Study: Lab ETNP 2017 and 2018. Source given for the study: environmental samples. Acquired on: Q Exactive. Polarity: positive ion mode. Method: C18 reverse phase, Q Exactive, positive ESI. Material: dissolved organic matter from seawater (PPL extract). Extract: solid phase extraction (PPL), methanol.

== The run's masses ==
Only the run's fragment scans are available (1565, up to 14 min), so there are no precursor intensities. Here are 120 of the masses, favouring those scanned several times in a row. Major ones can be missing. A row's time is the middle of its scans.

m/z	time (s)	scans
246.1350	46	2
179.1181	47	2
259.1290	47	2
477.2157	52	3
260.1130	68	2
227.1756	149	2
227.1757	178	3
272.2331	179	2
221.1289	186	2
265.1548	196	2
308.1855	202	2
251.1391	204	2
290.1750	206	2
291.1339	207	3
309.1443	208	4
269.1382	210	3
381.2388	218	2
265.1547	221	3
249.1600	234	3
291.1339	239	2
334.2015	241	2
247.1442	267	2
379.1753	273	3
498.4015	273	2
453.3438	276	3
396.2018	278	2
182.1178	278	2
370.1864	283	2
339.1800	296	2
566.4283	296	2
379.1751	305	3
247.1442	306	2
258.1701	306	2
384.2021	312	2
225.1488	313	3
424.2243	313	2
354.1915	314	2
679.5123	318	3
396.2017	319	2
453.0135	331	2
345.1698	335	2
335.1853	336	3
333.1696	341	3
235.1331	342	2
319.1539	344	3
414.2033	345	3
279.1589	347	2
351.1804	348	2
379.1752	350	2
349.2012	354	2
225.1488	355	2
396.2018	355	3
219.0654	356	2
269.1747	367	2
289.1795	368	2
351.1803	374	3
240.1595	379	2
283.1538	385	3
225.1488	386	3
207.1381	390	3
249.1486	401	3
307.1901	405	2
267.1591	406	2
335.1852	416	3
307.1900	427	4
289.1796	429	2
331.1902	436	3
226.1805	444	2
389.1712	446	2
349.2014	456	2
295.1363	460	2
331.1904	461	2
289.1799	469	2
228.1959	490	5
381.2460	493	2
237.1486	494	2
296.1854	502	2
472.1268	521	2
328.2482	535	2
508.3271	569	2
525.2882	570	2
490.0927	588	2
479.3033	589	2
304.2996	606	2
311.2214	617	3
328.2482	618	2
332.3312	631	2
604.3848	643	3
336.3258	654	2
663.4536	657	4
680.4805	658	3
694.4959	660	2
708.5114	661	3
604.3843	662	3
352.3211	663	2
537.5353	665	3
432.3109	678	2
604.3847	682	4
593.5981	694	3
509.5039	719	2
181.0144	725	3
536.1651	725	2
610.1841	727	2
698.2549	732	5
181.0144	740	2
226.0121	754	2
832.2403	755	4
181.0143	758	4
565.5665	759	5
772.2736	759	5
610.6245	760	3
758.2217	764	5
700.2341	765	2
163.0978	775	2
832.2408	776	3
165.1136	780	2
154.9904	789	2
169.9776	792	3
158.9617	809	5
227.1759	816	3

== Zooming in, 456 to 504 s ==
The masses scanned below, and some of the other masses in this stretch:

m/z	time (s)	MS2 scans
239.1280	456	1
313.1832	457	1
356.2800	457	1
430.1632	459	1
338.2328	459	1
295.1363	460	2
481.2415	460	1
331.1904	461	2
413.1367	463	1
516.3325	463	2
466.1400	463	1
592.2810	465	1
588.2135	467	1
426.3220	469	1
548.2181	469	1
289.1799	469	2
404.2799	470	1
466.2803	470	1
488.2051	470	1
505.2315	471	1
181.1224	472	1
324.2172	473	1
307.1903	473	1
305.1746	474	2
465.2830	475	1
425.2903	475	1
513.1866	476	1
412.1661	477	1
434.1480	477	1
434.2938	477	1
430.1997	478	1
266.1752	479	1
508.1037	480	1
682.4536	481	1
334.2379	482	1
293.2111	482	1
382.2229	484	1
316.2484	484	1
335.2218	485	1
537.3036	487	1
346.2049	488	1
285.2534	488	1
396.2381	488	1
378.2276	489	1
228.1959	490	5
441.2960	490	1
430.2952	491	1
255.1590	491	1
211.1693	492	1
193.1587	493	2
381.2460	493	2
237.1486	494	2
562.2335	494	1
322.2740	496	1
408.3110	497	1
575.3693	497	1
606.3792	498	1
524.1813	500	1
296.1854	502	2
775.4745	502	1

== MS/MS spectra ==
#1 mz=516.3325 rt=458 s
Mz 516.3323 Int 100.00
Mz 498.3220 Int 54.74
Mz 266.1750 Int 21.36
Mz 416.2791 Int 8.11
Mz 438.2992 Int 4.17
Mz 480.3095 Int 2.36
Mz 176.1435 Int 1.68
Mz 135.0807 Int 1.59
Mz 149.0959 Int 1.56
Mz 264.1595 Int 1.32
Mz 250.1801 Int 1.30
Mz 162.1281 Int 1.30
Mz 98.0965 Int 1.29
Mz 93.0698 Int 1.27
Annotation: Ion formula C30H46NO6+; adduct and structure open.
Peak assignments:
266.1750: C15H24NO3+
416.2791: C25H38NO4+ (C5H8O2 lost)
438.2992: C28H40NO3+ (C2H6O3 lost)
480.3095: C30H42NO4+ (2 H2O lost)
498.3220: C30H44NO5+ (H2O lost)
516.3323: C30H46NO6+ precursor

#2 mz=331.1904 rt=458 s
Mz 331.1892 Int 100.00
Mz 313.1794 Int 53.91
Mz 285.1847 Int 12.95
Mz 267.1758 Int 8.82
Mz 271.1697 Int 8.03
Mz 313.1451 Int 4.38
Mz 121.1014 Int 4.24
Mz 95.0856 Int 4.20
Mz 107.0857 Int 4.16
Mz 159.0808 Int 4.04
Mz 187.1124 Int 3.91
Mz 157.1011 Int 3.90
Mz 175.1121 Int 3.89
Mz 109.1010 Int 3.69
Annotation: Ion formula C20H27O4+; adduct and structure open.
Peak assignments:
95.0856: C7H11+
107.0857: C8H11+
109.1010: C8H13+
121.1014: C9H13+
157.1011: C12H13+ (C8H14O4 lost)
159.0808: C11H11O+ (C9H16O3 lost)
175.1121: C12H15O+ (C8H12O3 lost)
187.1124: C13H15O+ (C7H12O3 lost)
271.1697: C18H23O2+ (C2H4O2 lost)
285.1847: C19H25O2+ (CH2O2 lost)
313.1794: C20H25O3+ (H2O lost)
331.1892: C20H27O4+ precursor

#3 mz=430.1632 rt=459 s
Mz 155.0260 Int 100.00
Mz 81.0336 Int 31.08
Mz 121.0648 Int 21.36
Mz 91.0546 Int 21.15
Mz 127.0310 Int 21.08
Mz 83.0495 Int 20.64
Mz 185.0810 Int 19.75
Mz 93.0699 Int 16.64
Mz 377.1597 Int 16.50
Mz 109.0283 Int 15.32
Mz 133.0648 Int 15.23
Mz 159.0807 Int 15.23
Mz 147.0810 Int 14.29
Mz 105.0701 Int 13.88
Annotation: By mass alone: 121.0648 C8H9O+, 109.0283 C6H5O2+, 105.0701 C8H9+, 93.0699 C7H9+, 91.0546 C7H7+, 83.0495 C5H7O+, 81.0336 C5H5O+. Possible markers: 91.0546 (benzyl or tropylium).

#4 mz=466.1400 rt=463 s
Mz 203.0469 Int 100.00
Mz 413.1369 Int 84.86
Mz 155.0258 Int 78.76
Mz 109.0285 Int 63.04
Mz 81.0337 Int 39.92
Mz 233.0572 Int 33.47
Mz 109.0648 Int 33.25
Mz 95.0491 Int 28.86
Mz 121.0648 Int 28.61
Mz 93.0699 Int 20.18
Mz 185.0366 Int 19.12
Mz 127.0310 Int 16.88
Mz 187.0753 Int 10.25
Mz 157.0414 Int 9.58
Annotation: By mass alone: 121.0648 C8H9O+, 109.0648 C7H9O+, 109.0285 C6H5O2+, 95.0491 C6H7O+, 93.0699 C7H9+, 81.0337 C5H5O+.

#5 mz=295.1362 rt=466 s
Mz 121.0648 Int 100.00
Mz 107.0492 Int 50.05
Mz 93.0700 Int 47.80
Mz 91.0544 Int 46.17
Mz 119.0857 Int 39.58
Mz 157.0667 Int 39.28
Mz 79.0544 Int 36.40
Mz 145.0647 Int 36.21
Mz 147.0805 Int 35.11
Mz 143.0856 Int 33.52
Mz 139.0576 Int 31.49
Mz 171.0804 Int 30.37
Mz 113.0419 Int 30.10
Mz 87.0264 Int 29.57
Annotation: Tentative composition C16H23O3S+.
Peak assignments:
79.0544: C6H7+
87.0264: C4H7S+
91.0544: C7H7+
93.0700: C7H9+
107.0492: C7H7O+ (C9H16O2S lost)
113.0419: C6H9S+ (C10H14O3 lost)
119.0857: C9H11+ (C7H12O3S lost)
121.0648: C8H9O+ (C8H14O2S lost)
139.0576: C8H11S+ (C8H12O3 lost)
143.0856: C11H11+ (C5H12O3S lost)
145.0647: C10H9O+ (C6H14O2S lost)
147.0805: C10H11O+ (C6H12O2S lost)
171.0804: C12H11O+

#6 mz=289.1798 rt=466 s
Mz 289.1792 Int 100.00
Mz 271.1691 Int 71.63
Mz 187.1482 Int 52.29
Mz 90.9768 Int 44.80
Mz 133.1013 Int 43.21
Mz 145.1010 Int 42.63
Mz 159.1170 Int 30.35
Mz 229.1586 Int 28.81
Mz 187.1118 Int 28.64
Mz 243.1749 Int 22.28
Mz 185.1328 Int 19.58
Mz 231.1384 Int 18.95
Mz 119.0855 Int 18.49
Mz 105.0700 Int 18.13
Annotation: Ion formula C18H25O3+; adduct and structure open.
Peak assignments:
105.0700: C8H9+ (C10H16O3 lost)
119.0855: C9H11+ (C9H14O3 lost)
133.1013: C10H13+ (C8H12O3 lost)
145.1010: C11H13+ (C7H12O3 lost)
159.1170: C12H15+ (C6H10O3 lost)
185.1328: C14H17+ (C4H8O3 lost)
187.1118: C13H15O+ (C5H10O2 lost)
187.1482: C14H19+ (C4H6O3 lost)
229.1586: C16H21O+ (C2H4O2 lost)
231.1384: C15H19O2+ (C3H6O lost)
243.1749: C17H23O+ (CH2O2 lost)
271.1691: C18H23O2+ (H2O lost)
289.1792: C18H25O3+ precursor

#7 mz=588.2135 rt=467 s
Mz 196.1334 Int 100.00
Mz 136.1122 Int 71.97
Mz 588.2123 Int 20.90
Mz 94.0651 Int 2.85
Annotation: The ion is best explained as C22H38NO17+.
Peak assignments:
136.1122: C9H14N+
196.1334: C11H18NO2+
588.2123: C22H38NO17+ precursor

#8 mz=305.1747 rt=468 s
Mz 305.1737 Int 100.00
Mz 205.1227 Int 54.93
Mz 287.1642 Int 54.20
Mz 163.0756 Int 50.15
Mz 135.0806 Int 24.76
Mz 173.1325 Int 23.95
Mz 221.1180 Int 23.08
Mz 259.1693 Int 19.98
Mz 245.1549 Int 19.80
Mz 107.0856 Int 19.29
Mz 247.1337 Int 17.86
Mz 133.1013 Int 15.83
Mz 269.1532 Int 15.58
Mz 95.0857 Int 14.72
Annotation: Level 3: related to the [M+H]+ ion of Eremofortin B, C=C(C)C1CC2(C)C(=CC1=O)C1OC1C(O)C2C, with +C3H4O (+56.0262 Da). (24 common, 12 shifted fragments) So [M+H]+ of C18H24O4. The scaffold is a hypothesis.
Peak assignments:
95.0857: C7H11+
107.0856: C8H11+ (C10H14O4 lost)
133.1013: C10H13+ (C8H12O4 lost)
135.0806: C9H11O+ (C9H14O3 lost)
163.0756: C10H11O2+ (C8H14O2 lost)
173.1325: C13H17+ (C5H8O4 lost)
205.1227: C13H17O2+ (C5H8O2 lost)
247.1337: C15H19O3+ (C3H6O lost)
259.1693: C17H23O2+ (CH2O2 lost)
269.1532: C18H21O2+ (2 H2O lost)
287.1642: C18H23O3+ (H2O lost)
305.1737: C18H25O4+ precursor

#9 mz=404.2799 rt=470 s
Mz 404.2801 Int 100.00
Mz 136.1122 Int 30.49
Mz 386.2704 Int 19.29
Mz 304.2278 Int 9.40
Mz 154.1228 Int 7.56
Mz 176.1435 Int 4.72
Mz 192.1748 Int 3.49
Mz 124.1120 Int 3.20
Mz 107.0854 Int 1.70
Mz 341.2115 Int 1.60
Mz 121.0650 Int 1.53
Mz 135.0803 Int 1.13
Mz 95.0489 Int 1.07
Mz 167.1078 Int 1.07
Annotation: Ion formula C24H38NO4+; adduct and structure open.
Peak assignments:
107.0854: C8H11+
121.0650: C8H9O+
124.1120: C8H14N+
136.1122: C9H14N+
154.1228: C9H16NO+
176.1435: C12H18N+
192.1748: C13H22N+
304.2278: C19H30NO2+ (C5H8O2 lost)
341.2115: C22H29O3+
404.2801: C24H38NO4+ precursor

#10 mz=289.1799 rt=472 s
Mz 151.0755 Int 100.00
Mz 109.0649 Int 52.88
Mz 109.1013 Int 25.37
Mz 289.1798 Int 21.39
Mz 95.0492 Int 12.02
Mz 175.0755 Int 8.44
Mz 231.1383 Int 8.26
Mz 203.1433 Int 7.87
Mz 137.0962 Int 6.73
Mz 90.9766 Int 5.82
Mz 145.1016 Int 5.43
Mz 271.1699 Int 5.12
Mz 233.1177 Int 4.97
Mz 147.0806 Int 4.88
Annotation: Ion formula C18H25O3+; adduct and structure open.
Peak assignments:
95.0492: C6H7O+ (C12H18O2 lost)
109.0649: C7H9O+ (C11H16O2 lost)
109.1013: C8H13+ (C10H12O3 lost)
137.0962: C9H13O+ (C9H12O2 lost)
145.1016: C11H13+ (C7H12O3 lost)
147.0806: C10H11O+ (C8H14O2 lost)
151.0755: C9H11O2+ (C9H14O lost)
175.0755: C11H11O2+ (C7H14O lost)
203.1433: C14H19O+ (C4H6O2 lost)
231.1383: C15H19O2+ (C3H6O lost)
233.1177: C14H17O3+ (C4H8 lost)
271.1699: C18H23O2+ (H2O lost)
289.1798: C18H25O3+ precursor

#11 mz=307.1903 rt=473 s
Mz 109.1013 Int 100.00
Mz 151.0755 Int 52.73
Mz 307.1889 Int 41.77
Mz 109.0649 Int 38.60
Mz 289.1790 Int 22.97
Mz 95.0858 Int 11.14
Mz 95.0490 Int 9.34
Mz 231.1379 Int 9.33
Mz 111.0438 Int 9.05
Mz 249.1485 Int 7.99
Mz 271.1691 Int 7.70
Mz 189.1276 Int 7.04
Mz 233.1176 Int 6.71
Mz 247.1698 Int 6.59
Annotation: Ion formula C18H27O4+; adduct and structure open.
Peak assignments:
95.0490: C6H7O+
95.0858: C7H11+
109.0649: C7H9O+ (C11H18O3 lost)
109.1013: C8H13+ (C10H14O4 lost)
111.0438: C6H7O2+ (C12H20O2 lost)
151.0755: C9H11O2+ (C9H16O2 lost)
189.1276: C13H17O+ (C5H10O3 lost)
231.1379: C15H19O2+ (C3H8O2 lost)
233.1176: C14H17O3+ (C4H10O lost)
247.1698: C16H23O2+ (C2H4O2 lost)
249.1485: C15H21O3+ (C3H6O lost)
271.1691: C18H23O2+ (2 H2O lost)
289.1790: C18H25O3+ (H2O lost)
307.1889: C18H27O4+ precursor

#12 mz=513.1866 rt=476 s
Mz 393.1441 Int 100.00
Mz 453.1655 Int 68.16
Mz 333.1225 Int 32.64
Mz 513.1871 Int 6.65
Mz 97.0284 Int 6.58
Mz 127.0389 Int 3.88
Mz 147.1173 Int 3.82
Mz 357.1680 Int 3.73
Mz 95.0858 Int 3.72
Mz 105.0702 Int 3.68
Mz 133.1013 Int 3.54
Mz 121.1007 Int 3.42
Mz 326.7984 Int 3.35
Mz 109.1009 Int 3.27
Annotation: Tentative composition C26H29N2O9+.
Chance of each structure for C26H28N2O9 [M+H]+:
COC(=O)C1C2OC3(OC(C)=O)C(C2OC(C)=O)C1C(=O)N1c2ccccc2C(N2CCCC2=O)CC13 11%
not listed 89%
Peak assignments:
97.0284: C5H5O2+
333.1225: C20H17N2O3+ (C6H12O6 lost)
393.1441: C22H21N2O5+ (C4H8O4 lost)
453.1655: C24H25N2O7+ (C2H4O2 lost)
513.1871: C26H29N2O9+ precursor

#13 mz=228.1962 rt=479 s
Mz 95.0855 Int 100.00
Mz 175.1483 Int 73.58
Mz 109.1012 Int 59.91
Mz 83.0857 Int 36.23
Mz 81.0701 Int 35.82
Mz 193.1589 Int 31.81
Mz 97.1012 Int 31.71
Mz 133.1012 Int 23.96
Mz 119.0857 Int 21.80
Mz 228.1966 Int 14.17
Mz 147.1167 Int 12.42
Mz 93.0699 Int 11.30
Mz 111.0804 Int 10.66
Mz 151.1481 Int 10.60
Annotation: Ion formula C13H26NO2+; adduct and structure open.
Peak assignments:
81.0701: C6H9+ (C7H17NO2 lost)
83.0857: C6H11+ (C7H15NO2 lost)
93.0699: C7H9+
95.0855: C7H11+ (C6H15NO2 lost)
97.1012: C7H13+ (C6H13NO2 lost)
109.1012: C8H13+ (C5H13NO2 lost)
111.0804: C7H11O+ (C6H15NO lost)
119.0857: C9H11+
133.1012: C10H13+
147.1167: C11H15+
151.1481: C11H19+ (C2H7NO2 lost)
175.1483: C13H19+ (2 H2O + NH3 lost)
193.1589: C13H21O+ (H2O + NH3 lost)
228.1966: C13H26NO2+ precursor

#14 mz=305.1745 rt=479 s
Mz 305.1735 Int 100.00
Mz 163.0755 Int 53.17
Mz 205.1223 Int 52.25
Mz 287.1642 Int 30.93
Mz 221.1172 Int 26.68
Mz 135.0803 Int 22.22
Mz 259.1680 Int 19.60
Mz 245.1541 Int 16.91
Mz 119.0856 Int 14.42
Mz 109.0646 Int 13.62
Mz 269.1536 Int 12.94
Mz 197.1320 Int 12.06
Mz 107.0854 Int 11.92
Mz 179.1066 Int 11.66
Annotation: Ion formula C18H25O4+; adduct and structure open.
Peak assignments:
107.0854: C8H11+ (C10H14O4 lost)
109.0646: C7H9O+ (C11H16O3 lost)
119.0856: C9H11+ (C9H14O4 lost)
135.0803: C9H11O+ (C9H14O3 lost)
163.0755: C10H11O2+ (C8H14O2 lost)
179.1066: C11H15O2+ (C7H10O2 lost)
197.1320: C15H17+ (C3H8O4 lost)
205.1223: C13H17O2+ (C5H8O2 lost)
221.1172: C13H17O3+ (C5H8O lost)
245.1541: C16H21O2+ (C2H4O2 lost)
269.1536: C18H21O2+ (2 H2O lost)
287.1642: C18H23O3+ (H2O lost)
305.1735: C18H25O4+ precursor

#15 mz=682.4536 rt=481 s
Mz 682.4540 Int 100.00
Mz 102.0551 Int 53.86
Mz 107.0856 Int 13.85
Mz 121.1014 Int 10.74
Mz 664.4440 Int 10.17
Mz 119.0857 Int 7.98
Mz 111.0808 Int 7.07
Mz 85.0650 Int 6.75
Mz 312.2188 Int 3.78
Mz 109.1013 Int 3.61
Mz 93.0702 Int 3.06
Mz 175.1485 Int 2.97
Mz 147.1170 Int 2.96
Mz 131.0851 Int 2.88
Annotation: Ion formula C37H64NO10+; adduct and structure open.
Peak assignments:
85.0650: C5H9O+
93.0702: C7H9+
102.0551: C4H8NO2+
107.0856: C8H11+
109.1013: C8H13+
111.0808: C7H11O+
119.0857: C9H11+
121.1014: C9H13+
131.0851: C10H11+
147.1170: C11H15+
175.1485: C13H19+
682.4540: C37H64NO10+ precursor

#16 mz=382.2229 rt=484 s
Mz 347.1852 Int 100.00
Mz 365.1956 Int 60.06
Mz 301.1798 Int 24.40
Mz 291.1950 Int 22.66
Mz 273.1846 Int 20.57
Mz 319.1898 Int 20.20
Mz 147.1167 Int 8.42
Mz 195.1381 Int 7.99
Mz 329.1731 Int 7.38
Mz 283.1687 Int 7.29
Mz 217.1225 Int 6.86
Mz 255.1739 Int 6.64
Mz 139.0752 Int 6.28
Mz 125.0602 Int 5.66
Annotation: C20H32NO6+; most likely C20H28O6 as [M+NH4]+. No structure assigned.
Peak assignments:
125.0602: C7H9O2+
139.0752: C8H11O2+
147.1167: C11H15+
195.1381: C12H19O2+ (C8H13NO4 lost)
217.1225: C14H17O2+ (C6H15NO4 lost)
255.1739: C18H23O+
273.1846: C18H25O2+ (C2H7NO4 lost)
283.1687: C19H23O2+
291.1950: C18H27O3+ (C2H5NO3 lost)
301.1798: C19H25O3+
319.1898: C19H27O4+ (CH5NO2 lost)
347.1852: C20H27O5+ (H2O + NH3 lost)
365.1956: C20H29O6+ (NH3 lost)

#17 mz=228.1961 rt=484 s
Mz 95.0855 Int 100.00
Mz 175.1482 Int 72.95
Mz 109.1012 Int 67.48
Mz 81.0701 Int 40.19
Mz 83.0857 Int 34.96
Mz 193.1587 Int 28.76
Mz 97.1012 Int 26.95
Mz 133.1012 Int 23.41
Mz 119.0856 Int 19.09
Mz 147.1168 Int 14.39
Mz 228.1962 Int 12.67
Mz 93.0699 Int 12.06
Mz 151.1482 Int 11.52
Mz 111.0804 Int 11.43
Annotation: Ion formula C13H26NO2+; adduct and structure open.
Peak assignments:
81.0701: C6H9+ (C7H17NO2 lost)
83.0857: C6H11+ (C7H15NO2 lost)
93.0699: C7H9+
95.0855: C7H11+ (C6H15NO2 lost)
97.1012: C7H13+ (C6H13NO2 lost)
109.1012: C8H13+ (C5H13NO2 lost)
111.0804: C7H11O+ (C6H15NO lost)
119.0856: C9H11+
133.1012: C10H13+
147.1168: C11H15+
151.1482: C11H19+ (C2H7NO2 lost)
175.1482: C13H19+ (2 H2O + NH3 lost)
193.1587: C13H21O+ (H2O + NH3 lost)
228.1962: C13H26NO2+ precursor

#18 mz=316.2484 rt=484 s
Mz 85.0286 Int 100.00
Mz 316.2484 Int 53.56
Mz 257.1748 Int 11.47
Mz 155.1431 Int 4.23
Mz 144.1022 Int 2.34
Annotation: Lipid: CAR 10:0 (C17H33NO4, [M+H]+). Branching and the place of the chain on the backbone are not determined.
Peak assignments:
85.0286: C4H5O2+
155.1431: C10H19O+ (C7H15NO3 lost)
257.1748: C14H25O4+ (C3H9N lost)
316.2484: C17H34NO4+ precursor

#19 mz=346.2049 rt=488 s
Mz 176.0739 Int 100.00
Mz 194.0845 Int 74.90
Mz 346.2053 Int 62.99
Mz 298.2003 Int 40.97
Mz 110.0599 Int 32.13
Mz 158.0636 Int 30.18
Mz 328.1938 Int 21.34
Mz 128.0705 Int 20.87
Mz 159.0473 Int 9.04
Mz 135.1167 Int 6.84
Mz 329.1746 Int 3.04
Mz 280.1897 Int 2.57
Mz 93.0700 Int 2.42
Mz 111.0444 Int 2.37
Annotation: Tentative composition C17H32NO4S+.
Peak assignments:
110.0599: C6H8NO+
128.0705: C6H10NO2+
135.1167: C10H15+
158.0636: C7H12NOS+ (C10H20O3 lost)
159.0473: C7H11O2S+ (C10H21NO2 lost)
176.0739: C7H14NO2S+ (C10H18O2 lost)
194.0845: C7H16NO3S+ (C10H16O lost)
298.2003: C16H28NO4+ (CH4S lost)
328.1938: C17H30NO3S+ (H2O lost)
346.2053: C17H32NO4S+ precursor

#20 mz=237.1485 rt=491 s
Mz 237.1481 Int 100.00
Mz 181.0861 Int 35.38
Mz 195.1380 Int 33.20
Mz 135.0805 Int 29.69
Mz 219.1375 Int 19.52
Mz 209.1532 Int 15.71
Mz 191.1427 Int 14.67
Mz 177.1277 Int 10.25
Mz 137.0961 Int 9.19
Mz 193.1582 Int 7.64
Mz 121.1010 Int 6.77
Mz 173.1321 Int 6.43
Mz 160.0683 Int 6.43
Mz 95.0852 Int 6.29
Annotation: Ion formula C14H21O3+; adduct and structure open.
Peak assignments:
95.0852: C7H11+ (C7H10O3 lost)
121.1010: C9H13+ (C5H8O3 lost)
135.0805: C9H11O+ (C5H10O2 lost)
137.0961: C9H13O+ (C5H8O2 lost)
173.1321: C13H17+ (CH2O2 + H2O lost)
177.1277: C12H17O+ (C2H4O2 lost)
181.0861: C10H13O3+ (C4H8 lost)
191.1427: C13H19O+ (CH2O2 lost)
193.1582: C13H21O+ (CO2 lost)
195.1380: C12H19O2+ (C2H2O lost)
209.1532: C13H21O2+ (CO lost)
219.1375: C14H19O2+ (H2O lost)
237.1481: C14H21O3+ precursor

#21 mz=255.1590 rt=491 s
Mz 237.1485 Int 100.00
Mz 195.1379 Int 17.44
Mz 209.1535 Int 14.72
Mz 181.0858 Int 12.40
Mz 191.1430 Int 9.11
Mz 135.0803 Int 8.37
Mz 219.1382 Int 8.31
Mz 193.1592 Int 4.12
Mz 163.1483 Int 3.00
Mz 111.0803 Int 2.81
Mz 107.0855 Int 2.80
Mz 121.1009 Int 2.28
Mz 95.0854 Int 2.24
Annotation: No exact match. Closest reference: Loliolide, CC1(C)CC(O)CC2(C)OC(=O)C=C12 ([M+H]+ 197.1172), shifted by +58.0419 (+C3H6O). (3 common, 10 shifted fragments) So [M+H]+ of C14H22O4. The formula is firmer than the structure.
Peak assignments:
95.0854: C7H11+ (C7H12O4 lost)
107.0855: C8H11+ (C6H12O4 lost)
135.0803: C9H11O+ (C5H12O3 lost)
181.0858: C10H13O3+ (C4H10O lost)
191.1430: C13H19O+ (CH2O2 + H2O lost)
193.1592: C13H21O+ (CH2O3 lost)
195.1379: C12H19O2+ (C2H4O2 lost)
209.1535: C13H21O2+ (CH2O2 lost)
219.1382: C14H19O2+ (2 H2O lost)
237.1485: C14H21O3+ (H2O lost)

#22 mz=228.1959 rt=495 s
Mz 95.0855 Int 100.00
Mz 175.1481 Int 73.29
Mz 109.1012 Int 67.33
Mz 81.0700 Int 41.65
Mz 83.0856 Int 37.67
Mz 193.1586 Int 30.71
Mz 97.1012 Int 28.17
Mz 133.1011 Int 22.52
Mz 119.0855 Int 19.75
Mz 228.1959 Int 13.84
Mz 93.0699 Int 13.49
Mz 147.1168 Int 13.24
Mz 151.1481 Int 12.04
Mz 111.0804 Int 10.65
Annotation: Ion formula C13H26NO2+; adduct and structure open.
Peak assignments:
81.0700: C6H9+ (C7H17NO2 lost)
83.0856: C6H11+ (C7H15NO2 lost)
93.0699: C7H9+
95.0855: C7H11+ (C6H15NO2 lost)
97.1012: C7H13+ (C6H13NO2 lost)
109.1012: C8H13+ (C5H13NO2 lost)
111.0804: C7H11O+ (C6H15NO lost)
119.0855: C9H11+
133.1011: C10H13+
147.1168: C11H15+
151.1481: C11H19+ (C2H7NO2 lost)
175.1481: C13H19+ (2 H2O + NH3 lost)
193.1586: C13H21O+ (H2O + NH3 lost)
228.1959: C13H26NO2+ precursor

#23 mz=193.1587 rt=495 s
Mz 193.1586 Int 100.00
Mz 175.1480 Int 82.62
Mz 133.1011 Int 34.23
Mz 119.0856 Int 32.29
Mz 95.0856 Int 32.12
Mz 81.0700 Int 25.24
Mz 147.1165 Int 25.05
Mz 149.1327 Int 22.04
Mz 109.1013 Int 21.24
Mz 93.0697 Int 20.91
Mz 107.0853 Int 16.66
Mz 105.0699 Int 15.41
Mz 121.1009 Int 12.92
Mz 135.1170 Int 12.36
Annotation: Ion formula C13H21O+; adduct and structure open. May be an in-source fragment.
Peak assignments:
81.0700: C6H9+ (C7H12O lost)
93.0697: C7H9+ (C6H12O lost)
95.0856: C7H11+ (C6H10O lost)
105.0699: C8H9+ (C5H12O lost)
107.0853: C8H11+ (C5H10O lost)
109.1013: C8H13+ (C5H8O lost)
119.0856: C9H11+ (C4H10O lost)
121.1009: C9H13+ (C4H8O lost)
133.1011: C10H13+ (C3H8O lost)
135.1170: C10H15+ (C3H6O lost)
147.1165: C11H15+ (C2H6O lost)
149.1327: C11H17+ (C2H4O lost)
175.1480: C13H19+ (H2O lost)
193.1586: C13H21O+ precursor

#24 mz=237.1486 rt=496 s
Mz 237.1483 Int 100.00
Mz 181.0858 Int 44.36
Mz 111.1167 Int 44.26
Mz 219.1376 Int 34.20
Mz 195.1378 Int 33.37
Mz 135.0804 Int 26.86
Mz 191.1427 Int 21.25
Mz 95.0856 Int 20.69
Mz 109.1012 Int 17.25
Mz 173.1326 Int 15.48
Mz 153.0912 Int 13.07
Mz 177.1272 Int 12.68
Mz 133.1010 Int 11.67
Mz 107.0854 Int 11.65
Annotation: Appears at about the same time as scan 21, and together they fit one molecule, C14H22O4, as [M+H]+ there and [M+H-H2O]+ here. The ion is then C14H21O3+.
Peak assignments:
95.0856: C7H11+ (C7H10O3 lost)
107.0854: C8H11+ (C6H10O3 lost)
109.1012: C8H13+ (C6H8O3 lost)
111.1167: C8H15+ (C6H6O3 lost)
133.1010: C10H13+ (C4H8O3 lost)
135.0804: C9H11O+ (C5H10O2 lost)
153.0912: C9H13O2+ (C5H8O lost)
173.1326: C13H17+ (CH2O2 + H2O lost)
177.1272: C12H17O+ (C2H4O2 lost)
181.0858: C10H13O3+ (C4H8 lost)
191.1427: C13H19O+ (CH2O2 lost)
195.1378: C12H19O2+ (C2H2O lost)
219.1376: C14H19O2+ (H2O lost)
237.1483: C14H21O3+ precursor

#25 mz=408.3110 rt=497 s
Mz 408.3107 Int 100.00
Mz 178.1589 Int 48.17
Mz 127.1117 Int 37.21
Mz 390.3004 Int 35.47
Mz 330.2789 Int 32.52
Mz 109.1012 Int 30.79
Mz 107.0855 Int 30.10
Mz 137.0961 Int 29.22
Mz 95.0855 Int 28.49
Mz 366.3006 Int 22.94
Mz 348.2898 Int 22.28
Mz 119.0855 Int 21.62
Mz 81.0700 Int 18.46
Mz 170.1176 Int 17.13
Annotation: Ion formula C24H42NO4+; adduct and structure open.
Peak assignments:
81.0700: C6H9+
95.0855: C7H11+
107.0855: C8H11+
109.1012: C8H13+
119.0855: C9H11+
127.1117: C8H15O+
137.0961: C9H13O+
170.1176: C9H16NO2+
178.1589: C12H20N+
330.2789: C22H36NO+ (C2H6O3 lost)
348.2898: C22H38NO2+ (C2H4O2 lost)
366.3006: C22H40NO3+ (C2H2O lost)
390.3004: C24H40NO3+ (H2O lost)
408.3107: C24H42NO4+ precursor

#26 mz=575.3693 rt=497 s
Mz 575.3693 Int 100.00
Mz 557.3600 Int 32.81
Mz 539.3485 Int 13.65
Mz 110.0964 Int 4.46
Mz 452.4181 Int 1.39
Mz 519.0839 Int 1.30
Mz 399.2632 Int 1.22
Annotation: Tentative composition C32H51N2O7+.
Peak assignments:
110.0964: C7H12N+
539.3485: C32H47N2O5+ (2 H2O lost)
557.3600: C32H49N2O6+ (H2O lost)
575.3693: C32H51N2O7+ precursor

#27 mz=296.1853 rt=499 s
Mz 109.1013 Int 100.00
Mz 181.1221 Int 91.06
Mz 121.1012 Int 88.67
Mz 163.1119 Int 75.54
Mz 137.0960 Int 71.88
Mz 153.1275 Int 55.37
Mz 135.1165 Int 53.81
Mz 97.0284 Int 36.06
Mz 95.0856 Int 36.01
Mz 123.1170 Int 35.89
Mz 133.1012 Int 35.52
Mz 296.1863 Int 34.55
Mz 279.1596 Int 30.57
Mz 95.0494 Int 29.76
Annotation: C16H26NO4+; most likely C16H22O4 as [M+NH4]+. No structure assigned.
Peak assignments:
95.0494: C6H7O+
95.0856: C7H11+
97.0284: C5H5O2+ (C11H21NO2 lost)
109.1013: C8H13+ (C8H13NO4 lost)
121.1012: C9H13+ (C7H13NO4 lost)
123.1170: C9H15+ (C7H11NO4 lost)
133.1012: C10H13+ (C6H13NO4 lost)
135.1165: C10H15+ (C6H11NO4 lost)
137.0960: C9H13O+ (C7H13NO3 lost)
153.1275: C10H17O+ (C6H9NO3 lost)
163.1119: C11H15O+ (C5H11NO3 lost)
181.1221: C11H17O2+ (C5H9NO2 lost)
279.1596: C16H23O4+ (NH3 lost)
296.1863: C16H26NO4+ precursor

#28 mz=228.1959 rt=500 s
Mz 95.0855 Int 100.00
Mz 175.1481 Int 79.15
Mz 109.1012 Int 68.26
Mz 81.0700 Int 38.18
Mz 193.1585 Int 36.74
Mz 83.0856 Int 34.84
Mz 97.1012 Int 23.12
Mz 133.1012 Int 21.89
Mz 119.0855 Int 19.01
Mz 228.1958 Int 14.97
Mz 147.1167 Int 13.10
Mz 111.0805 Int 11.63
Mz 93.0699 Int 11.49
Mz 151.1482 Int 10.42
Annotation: Ion formula C13H26NO2+; adduct and structure open.
Peak assignments:
81.0700: C6H9+ (C7H17NO2 lost)
83.0856: C6H11+ (C7H15NO2 lost)
93.0699: C7H9+
95.0855: C7H11+ (C6H15NO2 lost)
97.1012: C7H13+ (C6H13NO2 lost)
109.1012: C8H13+ (C5H13NO2 lost)
111.0805: C7H11O+ (C6H15NO lost)
119.0855: C9H11+
133.1012: C10H13+
147.1167: C11H15+
151.1482: C11H19+ (C2H7NO2 lost)
175.1481: C13H19+ (2 H2O + NH3 lost)
193.1585: C13H21O+ (H2O + NH3 lost)
228.1958: C13H26NO2+ precursor

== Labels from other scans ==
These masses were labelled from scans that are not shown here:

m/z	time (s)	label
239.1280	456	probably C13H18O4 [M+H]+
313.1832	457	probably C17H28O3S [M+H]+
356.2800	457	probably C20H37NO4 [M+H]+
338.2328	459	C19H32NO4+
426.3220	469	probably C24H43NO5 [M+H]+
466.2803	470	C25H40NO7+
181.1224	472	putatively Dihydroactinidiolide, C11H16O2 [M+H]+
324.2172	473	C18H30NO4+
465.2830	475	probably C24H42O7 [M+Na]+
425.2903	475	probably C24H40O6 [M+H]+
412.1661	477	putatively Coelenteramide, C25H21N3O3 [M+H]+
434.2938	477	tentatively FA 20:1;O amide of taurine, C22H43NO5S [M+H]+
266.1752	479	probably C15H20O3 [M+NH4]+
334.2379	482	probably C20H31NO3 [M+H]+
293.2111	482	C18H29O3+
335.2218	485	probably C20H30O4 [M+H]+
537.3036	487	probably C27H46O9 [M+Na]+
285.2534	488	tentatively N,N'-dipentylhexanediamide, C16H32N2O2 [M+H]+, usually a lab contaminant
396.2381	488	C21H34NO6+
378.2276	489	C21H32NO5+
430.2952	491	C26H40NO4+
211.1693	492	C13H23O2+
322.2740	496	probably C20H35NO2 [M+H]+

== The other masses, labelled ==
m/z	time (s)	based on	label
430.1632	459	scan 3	unlabelled
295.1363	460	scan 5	tentatively C16H23O3S+
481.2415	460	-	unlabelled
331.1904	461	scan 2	C20H27O4+
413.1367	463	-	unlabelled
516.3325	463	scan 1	C30H46NO6+
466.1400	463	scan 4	unlabelled
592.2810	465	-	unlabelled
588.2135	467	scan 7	C22H38NO17+
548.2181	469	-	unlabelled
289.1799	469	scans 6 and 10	C18H25O3+
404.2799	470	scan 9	C24H38NO4+
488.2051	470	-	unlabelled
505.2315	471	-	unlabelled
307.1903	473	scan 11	C18H27O4+
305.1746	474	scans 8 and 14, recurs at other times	probably C18H24O4 [M+H]+ (perhaps background, or a peak's tail)
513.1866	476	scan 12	tentatively C26H29N2O9+
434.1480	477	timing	probably [M+Na]+ of the molecule that gives 412.1661 (putatively Coelenteramide)
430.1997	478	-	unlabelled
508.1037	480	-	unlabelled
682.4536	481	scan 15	C37H64NO10+
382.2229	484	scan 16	probably C20H28O6 [M+NH4]+
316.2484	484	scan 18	CAR 10:0, C17H33NO4 [M+H]+
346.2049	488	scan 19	tentatively C17H32NO4S+
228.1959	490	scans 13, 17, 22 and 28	C13H26NO2+
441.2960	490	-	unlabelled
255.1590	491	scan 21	probably C14H22O4 [M+H]+
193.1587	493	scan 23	C13H21O+
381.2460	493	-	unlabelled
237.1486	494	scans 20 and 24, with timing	probably [M+H-H2O]+ of the molecule that gives 255.1590 (C14H22O4)
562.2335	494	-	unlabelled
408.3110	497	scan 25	C24H42NO4+
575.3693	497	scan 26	tentatively C32H51N2O7+
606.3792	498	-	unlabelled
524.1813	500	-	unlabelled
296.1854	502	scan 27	probably C16H22O4 [M+NH4]+
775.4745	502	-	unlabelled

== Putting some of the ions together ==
- At 477 s, 2 masses probably come from one molecule, putatively Coelenteramide (C25H21N3O3): 412.1661 [M+H]+ and 434.1480 [M+Na]+.
- At 491 s, 2 masses probably come from one molecule, C14H22O4: 255.1590 [M+H]+ and 237.1486 [M+H-H2O]+.